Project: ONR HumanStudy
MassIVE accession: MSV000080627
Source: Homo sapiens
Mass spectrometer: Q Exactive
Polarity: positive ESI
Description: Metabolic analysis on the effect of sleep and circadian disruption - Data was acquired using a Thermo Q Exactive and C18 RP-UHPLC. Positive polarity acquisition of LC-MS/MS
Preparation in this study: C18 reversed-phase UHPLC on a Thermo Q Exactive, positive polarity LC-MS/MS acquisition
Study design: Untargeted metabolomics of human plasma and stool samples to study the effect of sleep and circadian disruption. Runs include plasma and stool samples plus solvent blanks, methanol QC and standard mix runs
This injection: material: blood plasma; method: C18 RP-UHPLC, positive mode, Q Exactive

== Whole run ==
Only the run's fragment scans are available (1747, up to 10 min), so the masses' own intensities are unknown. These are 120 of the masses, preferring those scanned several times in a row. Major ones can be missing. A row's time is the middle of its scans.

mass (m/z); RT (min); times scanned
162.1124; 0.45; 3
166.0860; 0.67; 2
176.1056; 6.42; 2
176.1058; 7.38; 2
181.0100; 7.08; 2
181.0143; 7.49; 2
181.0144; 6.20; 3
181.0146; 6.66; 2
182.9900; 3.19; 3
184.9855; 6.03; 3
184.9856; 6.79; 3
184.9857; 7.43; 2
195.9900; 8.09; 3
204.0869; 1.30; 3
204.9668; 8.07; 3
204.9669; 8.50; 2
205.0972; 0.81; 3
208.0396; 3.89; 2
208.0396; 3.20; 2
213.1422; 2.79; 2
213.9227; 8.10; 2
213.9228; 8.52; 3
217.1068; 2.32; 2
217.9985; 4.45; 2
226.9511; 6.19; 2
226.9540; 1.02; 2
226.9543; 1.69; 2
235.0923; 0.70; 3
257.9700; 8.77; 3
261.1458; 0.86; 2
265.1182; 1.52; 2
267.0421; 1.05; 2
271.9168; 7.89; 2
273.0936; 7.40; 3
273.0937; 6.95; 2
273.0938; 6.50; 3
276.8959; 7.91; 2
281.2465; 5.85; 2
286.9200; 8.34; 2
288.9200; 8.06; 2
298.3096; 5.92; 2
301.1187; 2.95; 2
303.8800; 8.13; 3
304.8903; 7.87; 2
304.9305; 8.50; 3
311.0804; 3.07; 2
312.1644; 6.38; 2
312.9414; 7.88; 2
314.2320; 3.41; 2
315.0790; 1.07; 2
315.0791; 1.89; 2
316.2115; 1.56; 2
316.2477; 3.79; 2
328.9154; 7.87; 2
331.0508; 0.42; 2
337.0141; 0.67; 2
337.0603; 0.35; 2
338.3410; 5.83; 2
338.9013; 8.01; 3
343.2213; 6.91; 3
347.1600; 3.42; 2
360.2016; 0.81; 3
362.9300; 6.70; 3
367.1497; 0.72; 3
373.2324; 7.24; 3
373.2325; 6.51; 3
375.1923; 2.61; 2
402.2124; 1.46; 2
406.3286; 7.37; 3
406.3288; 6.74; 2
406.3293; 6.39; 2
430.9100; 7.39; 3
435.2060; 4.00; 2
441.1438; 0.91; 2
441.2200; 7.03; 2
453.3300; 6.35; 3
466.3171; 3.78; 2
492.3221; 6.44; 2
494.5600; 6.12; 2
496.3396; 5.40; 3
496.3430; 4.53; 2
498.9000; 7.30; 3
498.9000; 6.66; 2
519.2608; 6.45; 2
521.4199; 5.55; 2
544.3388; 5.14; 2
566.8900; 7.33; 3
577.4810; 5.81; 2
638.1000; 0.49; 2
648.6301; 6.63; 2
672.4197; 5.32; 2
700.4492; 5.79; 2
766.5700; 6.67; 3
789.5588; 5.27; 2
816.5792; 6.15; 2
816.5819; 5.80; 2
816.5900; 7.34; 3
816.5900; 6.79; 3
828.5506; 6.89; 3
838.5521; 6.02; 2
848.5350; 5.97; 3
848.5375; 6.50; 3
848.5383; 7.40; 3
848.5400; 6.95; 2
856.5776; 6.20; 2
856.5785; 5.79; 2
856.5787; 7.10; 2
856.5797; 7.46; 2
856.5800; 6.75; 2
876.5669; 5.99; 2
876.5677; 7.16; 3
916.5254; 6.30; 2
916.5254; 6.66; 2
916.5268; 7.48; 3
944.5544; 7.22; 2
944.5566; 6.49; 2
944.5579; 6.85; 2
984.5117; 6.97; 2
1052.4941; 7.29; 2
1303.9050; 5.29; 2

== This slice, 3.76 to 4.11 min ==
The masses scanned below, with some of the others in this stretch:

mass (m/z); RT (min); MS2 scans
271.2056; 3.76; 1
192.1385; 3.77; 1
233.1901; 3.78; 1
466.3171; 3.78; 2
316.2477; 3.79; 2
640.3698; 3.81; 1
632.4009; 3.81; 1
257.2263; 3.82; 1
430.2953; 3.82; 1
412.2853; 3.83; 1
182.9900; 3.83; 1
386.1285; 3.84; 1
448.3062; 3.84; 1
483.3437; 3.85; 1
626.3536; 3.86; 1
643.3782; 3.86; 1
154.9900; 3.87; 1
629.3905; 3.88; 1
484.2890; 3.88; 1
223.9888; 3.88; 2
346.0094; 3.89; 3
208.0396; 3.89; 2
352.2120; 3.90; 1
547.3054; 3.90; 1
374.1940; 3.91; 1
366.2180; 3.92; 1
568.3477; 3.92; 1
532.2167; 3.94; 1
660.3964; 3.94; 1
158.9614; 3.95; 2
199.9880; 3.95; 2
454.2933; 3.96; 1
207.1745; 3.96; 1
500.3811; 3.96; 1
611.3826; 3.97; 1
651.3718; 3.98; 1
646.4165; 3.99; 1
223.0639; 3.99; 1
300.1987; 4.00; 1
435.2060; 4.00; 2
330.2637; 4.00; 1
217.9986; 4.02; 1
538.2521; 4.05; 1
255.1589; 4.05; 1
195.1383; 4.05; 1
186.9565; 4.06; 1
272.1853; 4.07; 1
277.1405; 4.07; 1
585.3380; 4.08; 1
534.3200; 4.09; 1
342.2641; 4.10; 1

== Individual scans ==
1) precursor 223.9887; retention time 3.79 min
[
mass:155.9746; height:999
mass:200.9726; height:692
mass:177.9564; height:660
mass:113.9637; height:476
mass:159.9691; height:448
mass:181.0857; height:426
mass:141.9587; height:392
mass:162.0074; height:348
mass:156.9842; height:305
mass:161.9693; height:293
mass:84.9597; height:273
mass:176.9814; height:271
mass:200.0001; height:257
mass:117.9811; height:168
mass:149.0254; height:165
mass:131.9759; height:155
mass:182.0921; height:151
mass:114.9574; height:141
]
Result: Likely inorganic or metal-containing ion.

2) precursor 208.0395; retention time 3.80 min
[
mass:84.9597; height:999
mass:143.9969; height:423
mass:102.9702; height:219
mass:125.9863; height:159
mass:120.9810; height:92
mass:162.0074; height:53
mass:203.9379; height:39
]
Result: Probably not a sample metabolite as such: calcium adduct ion, CaC7H10N3O2+.

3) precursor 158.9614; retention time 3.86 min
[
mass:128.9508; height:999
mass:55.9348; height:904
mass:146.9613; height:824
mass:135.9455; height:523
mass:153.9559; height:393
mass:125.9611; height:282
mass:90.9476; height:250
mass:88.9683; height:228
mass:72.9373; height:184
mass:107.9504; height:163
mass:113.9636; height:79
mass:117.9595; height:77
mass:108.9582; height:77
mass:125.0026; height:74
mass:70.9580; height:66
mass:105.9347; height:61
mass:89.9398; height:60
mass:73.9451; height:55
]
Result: Likely salt cluster ion.

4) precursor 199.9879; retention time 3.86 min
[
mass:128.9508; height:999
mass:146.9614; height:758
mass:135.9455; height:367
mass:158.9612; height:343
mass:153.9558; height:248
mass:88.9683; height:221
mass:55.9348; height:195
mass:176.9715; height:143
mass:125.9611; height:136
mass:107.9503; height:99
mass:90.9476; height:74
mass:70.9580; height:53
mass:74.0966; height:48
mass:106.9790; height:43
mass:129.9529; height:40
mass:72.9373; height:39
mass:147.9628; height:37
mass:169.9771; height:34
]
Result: Likely inorganic or metal-containing ion.

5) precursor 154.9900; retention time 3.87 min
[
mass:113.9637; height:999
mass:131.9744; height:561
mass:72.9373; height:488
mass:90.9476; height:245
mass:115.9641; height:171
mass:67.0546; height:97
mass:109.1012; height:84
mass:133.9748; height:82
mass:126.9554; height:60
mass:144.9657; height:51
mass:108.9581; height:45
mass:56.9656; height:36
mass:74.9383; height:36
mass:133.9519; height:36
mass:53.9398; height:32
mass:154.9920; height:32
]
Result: Likely inorganic or metal-containing ion.

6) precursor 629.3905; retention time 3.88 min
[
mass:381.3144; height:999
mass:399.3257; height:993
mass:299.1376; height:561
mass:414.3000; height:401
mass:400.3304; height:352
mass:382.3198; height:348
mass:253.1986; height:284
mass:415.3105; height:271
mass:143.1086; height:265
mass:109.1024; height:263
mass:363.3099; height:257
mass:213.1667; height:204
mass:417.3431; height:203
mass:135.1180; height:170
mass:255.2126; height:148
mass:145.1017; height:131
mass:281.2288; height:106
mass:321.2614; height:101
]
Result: Composition C33H57O11+; not identified further. A better scan would help confirm this.

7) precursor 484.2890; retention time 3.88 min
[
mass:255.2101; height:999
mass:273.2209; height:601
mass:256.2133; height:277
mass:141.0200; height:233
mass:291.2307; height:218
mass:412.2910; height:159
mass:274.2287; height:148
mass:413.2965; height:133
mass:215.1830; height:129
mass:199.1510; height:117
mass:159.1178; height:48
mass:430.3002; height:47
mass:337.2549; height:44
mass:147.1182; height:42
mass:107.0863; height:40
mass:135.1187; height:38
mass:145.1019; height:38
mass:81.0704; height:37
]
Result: Composition C25H42NO8+; not identified further. Likely class: Steroids and steroid derivatives.
Assigned peaks: 107.0863: C8H11+ | 159.1178: C12H15+ | 255.2101: C19H27+ | 273.2209: C19H29O+ | 274.2287: C19H30O+• | 291.2307: C19H31O2+ | 337.2549: C24H33O+

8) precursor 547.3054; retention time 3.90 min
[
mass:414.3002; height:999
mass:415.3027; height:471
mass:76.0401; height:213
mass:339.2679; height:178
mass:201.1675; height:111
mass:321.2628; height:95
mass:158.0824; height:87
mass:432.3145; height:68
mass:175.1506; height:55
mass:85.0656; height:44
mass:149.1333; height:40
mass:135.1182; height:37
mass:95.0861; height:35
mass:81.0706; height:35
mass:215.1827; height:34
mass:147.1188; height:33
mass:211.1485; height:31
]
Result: [M+NH4]+ of C26H43NO8S; a weak lead is CC(CCC(=O)NCC(=O)O)C1CCC2C3C(O)CC4CC(OS(=O)(=O)O)CCC4(C)C3CCC12C or something close to it. Likely class: Steroids and steroid derivatives.
Assigned peaks: 76.0401: C2H6NO2+ | 85.0656: C5H9O+ | 149.1333: C11H17+ | 175.1506: C10H23S+ | 201.1675: C12H25S+ | 339.2679: C24H35O+ | 432.3145: C23H46NO4S+
Possible structures for C26H43NO8S [M+NH4]+ (probability): 0.21 CC(CCC(=O)NCC(=O)O)C1CCC2C3C(O)CC4CC(OS(=O)(=O)O)CCC4(C)C3CCC12C | 0.05 glycodeoxycholic acid 3-sulfate, CC(CCC(=O)NCC(=O)O)C1CCC2C3CCC4CC(OS(=O)(=O)O)CCC4(C)C3CC(O)C12C | 0.03 glycochenodeoxycholic acid 7-sulfate, CC(CCC(=O)NCC(=O)O)C1CCC2C3C(OS(=O)(=O)O)CC4CC(O)CCC4(C)C3CCC12C | 0.71 not listed

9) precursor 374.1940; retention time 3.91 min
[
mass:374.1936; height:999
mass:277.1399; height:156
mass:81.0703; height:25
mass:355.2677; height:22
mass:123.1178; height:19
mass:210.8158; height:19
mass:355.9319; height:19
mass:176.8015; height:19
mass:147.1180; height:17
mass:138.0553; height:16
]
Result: Ion C19H29NNaO5+, likely [M+Na]+ of C19H29NO5; structure open. Likely class: Carboxylic acids and derivatives.
Assigned peaks: 81.0703: C6H9+ | 123.1178: C9H15+ | 138.0553: C7H8NO2+ | 147.1180: C11H15+ | 277.1399: C14H22NaO4+ | 374.1936: precursor

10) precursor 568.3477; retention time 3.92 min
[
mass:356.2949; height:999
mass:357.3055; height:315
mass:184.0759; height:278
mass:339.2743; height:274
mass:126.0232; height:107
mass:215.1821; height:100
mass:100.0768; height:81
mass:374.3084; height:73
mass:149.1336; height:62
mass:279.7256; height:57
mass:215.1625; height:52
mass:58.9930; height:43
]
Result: Ion C30H50NO9+, likely [M+H]+ of C30H49NO9; structure open. Likely class: Steroids and steroid derivatives.
Assigned peaks: 100.0768: C5H10NO+ | 149.1336: C11H17+ | 184.0759: C12H10NO+ | 215.1625: C12H23O3+ | 356.2949: C24H38NO+
Possible structures for C30H49NO9 [M+H]+ (probability): 0.17 CC(CCC(N)=O)C1CCC2C3CCC4CC(OC5OC(C(=O)O)C(O)C(O)C5O)CCC4(C)C3CC(O)C12C (in silico) | 0.05 CC(CCC(N)=O)C1CCC2C3C(O)CC4CC(OC5OC(C(=O)O)C(O)C(O)C5O)CCC4(C)C3CCC12C (in silico) | 0.78 not listed

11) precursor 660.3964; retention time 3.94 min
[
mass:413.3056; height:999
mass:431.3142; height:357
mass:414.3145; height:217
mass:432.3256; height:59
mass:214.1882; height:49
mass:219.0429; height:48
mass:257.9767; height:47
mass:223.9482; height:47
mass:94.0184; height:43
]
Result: Ion C33H58NO12+, likely [M+NH4]+ of C33H54O12; structure open. Some main peaks are unassigned, so the spectrum may be mixed.

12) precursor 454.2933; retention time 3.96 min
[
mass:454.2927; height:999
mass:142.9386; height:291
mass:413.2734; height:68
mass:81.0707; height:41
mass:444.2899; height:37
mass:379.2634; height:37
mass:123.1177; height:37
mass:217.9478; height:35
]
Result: Composition C26H41NNaO4+; not identified further. This ion alone may not settle the call.

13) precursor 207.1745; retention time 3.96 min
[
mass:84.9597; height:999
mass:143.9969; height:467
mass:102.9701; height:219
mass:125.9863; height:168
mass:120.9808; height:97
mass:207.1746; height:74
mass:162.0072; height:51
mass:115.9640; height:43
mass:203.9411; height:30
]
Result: Best ion formula, uncertain: C14H23O+. A better scan would help confirm this. Some main peaks are unassigned, so the spectrum may be mixed.

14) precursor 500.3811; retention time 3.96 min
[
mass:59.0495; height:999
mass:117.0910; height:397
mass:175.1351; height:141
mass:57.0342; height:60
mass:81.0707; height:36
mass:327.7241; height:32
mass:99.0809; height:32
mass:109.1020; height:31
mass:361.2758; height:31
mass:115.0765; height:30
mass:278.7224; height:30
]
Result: [M+NH4]+ of C24H50O9, probably PPG (8), CC(O)COC(C)COC(C)COC(C)COC(C)COC(C)COC(C)COC(C)CO. Likely class: Organooxygen compounds.
Assigned peaks: 57.0342: C3H5O+ | 59.0495: C3H7O+ | 117.0910: C6H13O2+ | 175.1351: C12H17N+•
Possible structures for C24H50O9 [M+NH4]+ (probability): 0.71 PPG (8), CC(O)COC(C)COC(C)COC(C)COC(C)COC(C)COC(C)COC(C)CO | 0.06 CC(O)COC(C)COC(C)COC(C)COCC(C)OCC(C)OCC(C)OCC(C)O | 0.23 not listed

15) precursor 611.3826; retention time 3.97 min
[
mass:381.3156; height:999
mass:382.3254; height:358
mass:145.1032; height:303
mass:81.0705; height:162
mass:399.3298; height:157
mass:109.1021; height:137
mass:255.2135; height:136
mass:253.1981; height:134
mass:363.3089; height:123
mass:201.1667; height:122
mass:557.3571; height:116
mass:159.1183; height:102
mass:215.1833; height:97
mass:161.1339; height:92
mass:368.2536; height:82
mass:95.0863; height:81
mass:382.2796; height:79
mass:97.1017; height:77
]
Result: Best ion formula, uncertain: C33H55O10+. Likely class: Steroids and steroid derivatives. A better scan would help confirm this.
Assigned peaks: 81.0705: C6H9+ | 95.0863: C7H11+ | 97.1017: C7H13+ | 109.1021: C8H13+ | 363.3089: C20H43O5+ | 381.3156: C27H41O+ | 382.3254: C27H42O+•

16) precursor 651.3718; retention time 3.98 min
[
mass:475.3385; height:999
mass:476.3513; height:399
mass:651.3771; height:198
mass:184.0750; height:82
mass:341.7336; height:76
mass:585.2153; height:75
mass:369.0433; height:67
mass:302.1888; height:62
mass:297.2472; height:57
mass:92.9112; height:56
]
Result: Best ion formula, uncertain: C33H56NaO11+.
Assigned peaks: 369.0433: C13H14NaO11+ | 475.3385: C27H48NaO5+ | 476.3513: C29H48O5+• | 651.3771: precursor

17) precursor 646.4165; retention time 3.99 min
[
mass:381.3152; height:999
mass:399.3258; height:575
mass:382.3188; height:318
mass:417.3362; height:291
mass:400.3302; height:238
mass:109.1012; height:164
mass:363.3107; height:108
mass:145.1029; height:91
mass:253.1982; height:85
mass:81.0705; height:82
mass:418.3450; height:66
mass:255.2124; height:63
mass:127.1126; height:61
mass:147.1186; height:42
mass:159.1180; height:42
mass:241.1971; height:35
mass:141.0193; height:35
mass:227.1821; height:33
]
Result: Ion C33H60NO11+, likely [M+NH4]+ of C33H56O11; structure open.

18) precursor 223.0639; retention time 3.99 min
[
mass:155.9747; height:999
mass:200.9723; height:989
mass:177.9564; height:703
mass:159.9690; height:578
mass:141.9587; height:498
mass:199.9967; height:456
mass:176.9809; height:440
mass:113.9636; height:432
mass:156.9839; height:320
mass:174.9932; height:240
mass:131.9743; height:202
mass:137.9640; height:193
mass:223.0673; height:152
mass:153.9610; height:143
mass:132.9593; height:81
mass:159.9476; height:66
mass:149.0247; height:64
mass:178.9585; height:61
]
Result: Likely inorganic or metal-containing ion. A better scan would help confirm this.

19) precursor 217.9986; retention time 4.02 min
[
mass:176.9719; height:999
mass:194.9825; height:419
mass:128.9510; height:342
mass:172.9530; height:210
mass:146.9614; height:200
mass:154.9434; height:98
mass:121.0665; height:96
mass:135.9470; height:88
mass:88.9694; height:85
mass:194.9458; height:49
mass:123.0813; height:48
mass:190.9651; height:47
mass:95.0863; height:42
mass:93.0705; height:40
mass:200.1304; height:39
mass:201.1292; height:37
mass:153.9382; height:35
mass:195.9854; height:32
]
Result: Likely inorganic or metal-containing ion.

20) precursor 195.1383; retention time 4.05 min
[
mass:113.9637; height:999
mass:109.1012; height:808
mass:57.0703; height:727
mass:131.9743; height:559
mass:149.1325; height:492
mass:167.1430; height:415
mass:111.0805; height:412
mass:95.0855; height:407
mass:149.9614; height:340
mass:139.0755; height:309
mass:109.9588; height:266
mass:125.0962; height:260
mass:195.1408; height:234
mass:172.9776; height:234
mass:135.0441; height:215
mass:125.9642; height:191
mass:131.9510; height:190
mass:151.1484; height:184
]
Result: Composition C12H19O2+; not identified further.
Assigned peaks: 57.0703: C4H9+ | 95.0855: C7H11+ | 109.1012: C8H13+ | 111.0805: C7H11O+ | 125.0962: C8H13O+ | 139.0755: C8H11O2+ | 149.1325: C11H17+ | 151.1484: C11H19+ | 167.1430: C11H19O+

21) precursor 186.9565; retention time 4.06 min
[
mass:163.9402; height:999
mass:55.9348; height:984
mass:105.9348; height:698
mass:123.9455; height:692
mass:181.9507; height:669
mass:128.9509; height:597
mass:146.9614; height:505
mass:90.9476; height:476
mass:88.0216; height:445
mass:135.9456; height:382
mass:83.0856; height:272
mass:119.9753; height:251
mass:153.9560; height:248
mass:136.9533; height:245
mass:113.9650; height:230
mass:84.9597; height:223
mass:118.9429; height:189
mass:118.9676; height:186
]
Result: Likely inorganic or metal-containing ion.

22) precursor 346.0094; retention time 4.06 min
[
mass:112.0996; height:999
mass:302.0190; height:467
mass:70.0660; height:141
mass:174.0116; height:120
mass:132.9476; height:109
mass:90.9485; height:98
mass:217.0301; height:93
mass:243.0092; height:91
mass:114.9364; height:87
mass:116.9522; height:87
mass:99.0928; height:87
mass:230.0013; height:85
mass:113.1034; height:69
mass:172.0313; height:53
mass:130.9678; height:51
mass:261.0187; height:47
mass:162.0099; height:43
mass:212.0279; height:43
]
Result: Precursor loses CO2 to 302.0190. By mass alone: 99.0928 C5H11N2+, 70.0660 C4H8N+.

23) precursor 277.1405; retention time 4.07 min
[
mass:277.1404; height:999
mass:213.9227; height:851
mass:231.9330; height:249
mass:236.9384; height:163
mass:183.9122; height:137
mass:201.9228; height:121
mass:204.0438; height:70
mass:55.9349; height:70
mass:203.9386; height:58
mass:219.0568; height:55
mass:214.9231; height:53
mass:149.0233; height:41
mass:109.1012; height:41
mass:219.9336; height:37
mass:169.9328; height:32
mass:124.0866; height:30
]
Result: Best ion formula, uncertain: C14H22NaO4+. This ion alone may not settle the call. Some main peaks are unassigned, so the spectrum may be mixed.

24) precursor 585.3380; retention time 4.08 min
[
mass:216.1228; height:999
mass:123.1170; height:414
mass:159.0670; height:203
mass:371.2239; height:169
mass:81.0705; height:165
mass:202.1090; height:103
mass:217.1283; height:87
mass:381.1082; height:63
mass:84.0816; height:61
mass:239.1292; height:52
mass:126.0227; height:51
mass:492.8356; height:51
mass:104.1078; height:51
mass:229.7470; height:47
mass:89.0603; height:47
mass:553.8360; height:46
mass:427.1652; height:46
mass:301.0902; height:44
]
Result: Best ion formula, uncertain: C29H49N2O10+.
Assigned peaks: 81.0705: C6H9+ | 84.0816: C5H10N+ | 89.0603: C4H9O2+ | 104.1078: C5H14NO+ | 123.1170: C9H15+ | 159.0670: C10H9NO+• | 202.1090: C12H14N2O+• | 216.1228: C10H18NO4+ | 239.1292: C13H19O4+ | 301.0902: C13H17O8+

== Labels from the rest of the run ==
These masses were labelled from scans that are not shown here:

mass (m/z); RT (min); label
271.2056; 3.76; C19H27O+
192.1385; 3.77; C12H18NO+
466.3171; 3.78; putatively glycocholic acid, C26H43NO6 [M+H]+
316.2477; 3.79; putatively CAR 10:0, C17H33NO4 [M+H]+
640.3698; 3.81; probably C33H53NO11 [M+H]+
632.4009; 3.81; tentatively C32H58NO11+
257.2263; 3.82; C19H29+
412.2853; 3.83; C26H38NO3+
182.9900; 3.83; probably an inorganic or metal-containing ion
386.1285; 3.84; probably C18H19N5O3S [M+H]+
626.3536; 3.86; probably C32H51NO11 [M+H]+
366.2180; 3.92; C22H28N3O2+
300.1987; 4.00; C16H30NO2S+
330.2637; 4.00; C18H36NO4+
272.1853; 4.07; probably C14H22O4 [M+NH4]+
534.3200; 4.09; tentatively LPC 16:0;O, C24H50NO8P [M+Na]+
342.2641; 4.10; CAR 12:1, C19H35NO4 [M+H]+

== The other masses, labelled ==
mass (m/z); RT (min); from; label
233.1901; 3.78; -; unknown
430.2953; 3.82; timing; probably [M+H-2H2O]+ of the molecule that gives 466.3171 (putatively glycocholic acid)
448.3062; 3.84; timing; probably [M+H-H2O]+ of the molecule that gives 466.3171 (putatively glycocholic acid)
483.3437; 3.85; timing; probably [M+NH4]+ of the molecule that gives 466.3171 (putatively glycocholic acid)
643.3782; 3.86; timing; probably [M+NH4]+ of the molecule that gives 626.3536 (C32H51NO11)
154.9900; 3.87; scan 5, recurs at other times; probably an inorganic or metal-containing ion (perhaps background, or a peak's tail)
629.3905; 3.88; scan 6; probably C33H57O11+
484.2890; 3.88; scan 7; C25H42NO8+
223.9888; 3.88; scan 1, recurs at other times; probably an inorganic or metal-containing ion (perhaps background, or a peak's tail)
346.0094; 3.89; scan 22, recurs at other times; unknown (perhaps background, or a peak's tail)
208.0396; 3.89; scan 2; probably a calcium adduct ion
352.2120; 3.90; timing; probably [M+H]+ of the molecule that gives 374.1940 (C19H29NO5)
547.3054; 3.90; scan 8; tentatively CC(CCC(=O)NCC(=O)O)C1CCC2C3C(O)CC4CC(OS(=O)(=O)O)CCC4(C)C3CCC12C or an isomer, C26H43NO8S [M+NH4]+
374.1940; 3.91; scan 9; probably C19H29NO5 [M+Na]+
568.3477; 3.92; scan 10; probably C30H49NO9 [M+H]+
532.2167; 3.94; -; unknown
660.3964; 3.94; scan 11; probably C33H54O12 [M+NH4]+ (the spectrum may be mixed)
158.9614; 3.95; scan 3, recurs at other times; probably a salt cluster ion (perhaps background, or a peak's tail)
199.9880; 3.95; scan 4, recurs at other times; probably an inorganic or metal-containing ion (perhaps background, or a peak's tail)
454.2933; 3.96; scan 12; probably C26H41NNaO4+
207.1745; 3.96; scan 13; tentatively C14H23O+ (the spectrum may be mixed)
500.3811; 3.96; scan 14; likely PPG (8), C24H50O9 [M+NH4]+, usually a lab contaminant
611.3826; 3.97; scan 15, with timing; probably [M+H-H2O]+ of the molecule that gives 646.4165 (C33H56O11)
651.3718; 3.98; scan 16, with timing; probably [M+Na]+ of the molecule that gives 646.4165 (C33H56O11)
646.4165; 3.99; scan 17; probably C33H56O11 [M+NH4]+
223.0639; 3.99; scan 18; probably an inorganic or metal-containing ion
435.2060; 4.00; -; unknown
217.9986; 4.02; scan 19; probably an inorganic or metal-containing ion
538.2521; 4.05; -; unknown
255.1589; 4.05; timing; probably [M+H]+ of the molecule that gives 272.1853 (C14H22O4)
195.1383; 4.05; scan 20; C12H19O2+
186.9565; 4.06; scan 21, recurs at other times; probably an inorganic or metal-containing ion (perhaps background, or a peak's tail)
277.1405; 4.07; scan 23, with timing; probably [M+Na]+ of the molecule that gives 272.1853 (C14H22O4)
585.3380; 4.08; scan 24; tentatively C29H49N2O10+

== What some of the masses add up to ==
- At 3.78 min, 4 masses probably come from one molecule, putatively glycocholic acid (C26H43NO6): 466.3171 [M+H]+, 483.3437 [M+NH4]+, 448.3062 [M+H-H2O]+ and 430.2953 [M+H-2H2O]+.
- At 3.86 min, 2 masses probably come from one molecule, C32H51NO11: 626.3536 [M+H]+ and 643.3782 [M+NH4]+.
- At 3.91 min, 2 masses probably come from one molecule, C19H29NO5: 374.1940 [M+Na]+ and 352.2120 [M+H]+.
- At 3.99 min, 3 masses probably come from one molecule, C33H56O11: 646.4165 [M+NH4]+, 651.3718 [M+Na]+ and 611.3826 [M+H-H2O]+.
- At 4.07 min, 3 masses probably come from one molecule, C14H22O4: 272.1853 [M+NH4]+, 255.1589 [M+H]+ and 277.1405 [M+Na]+.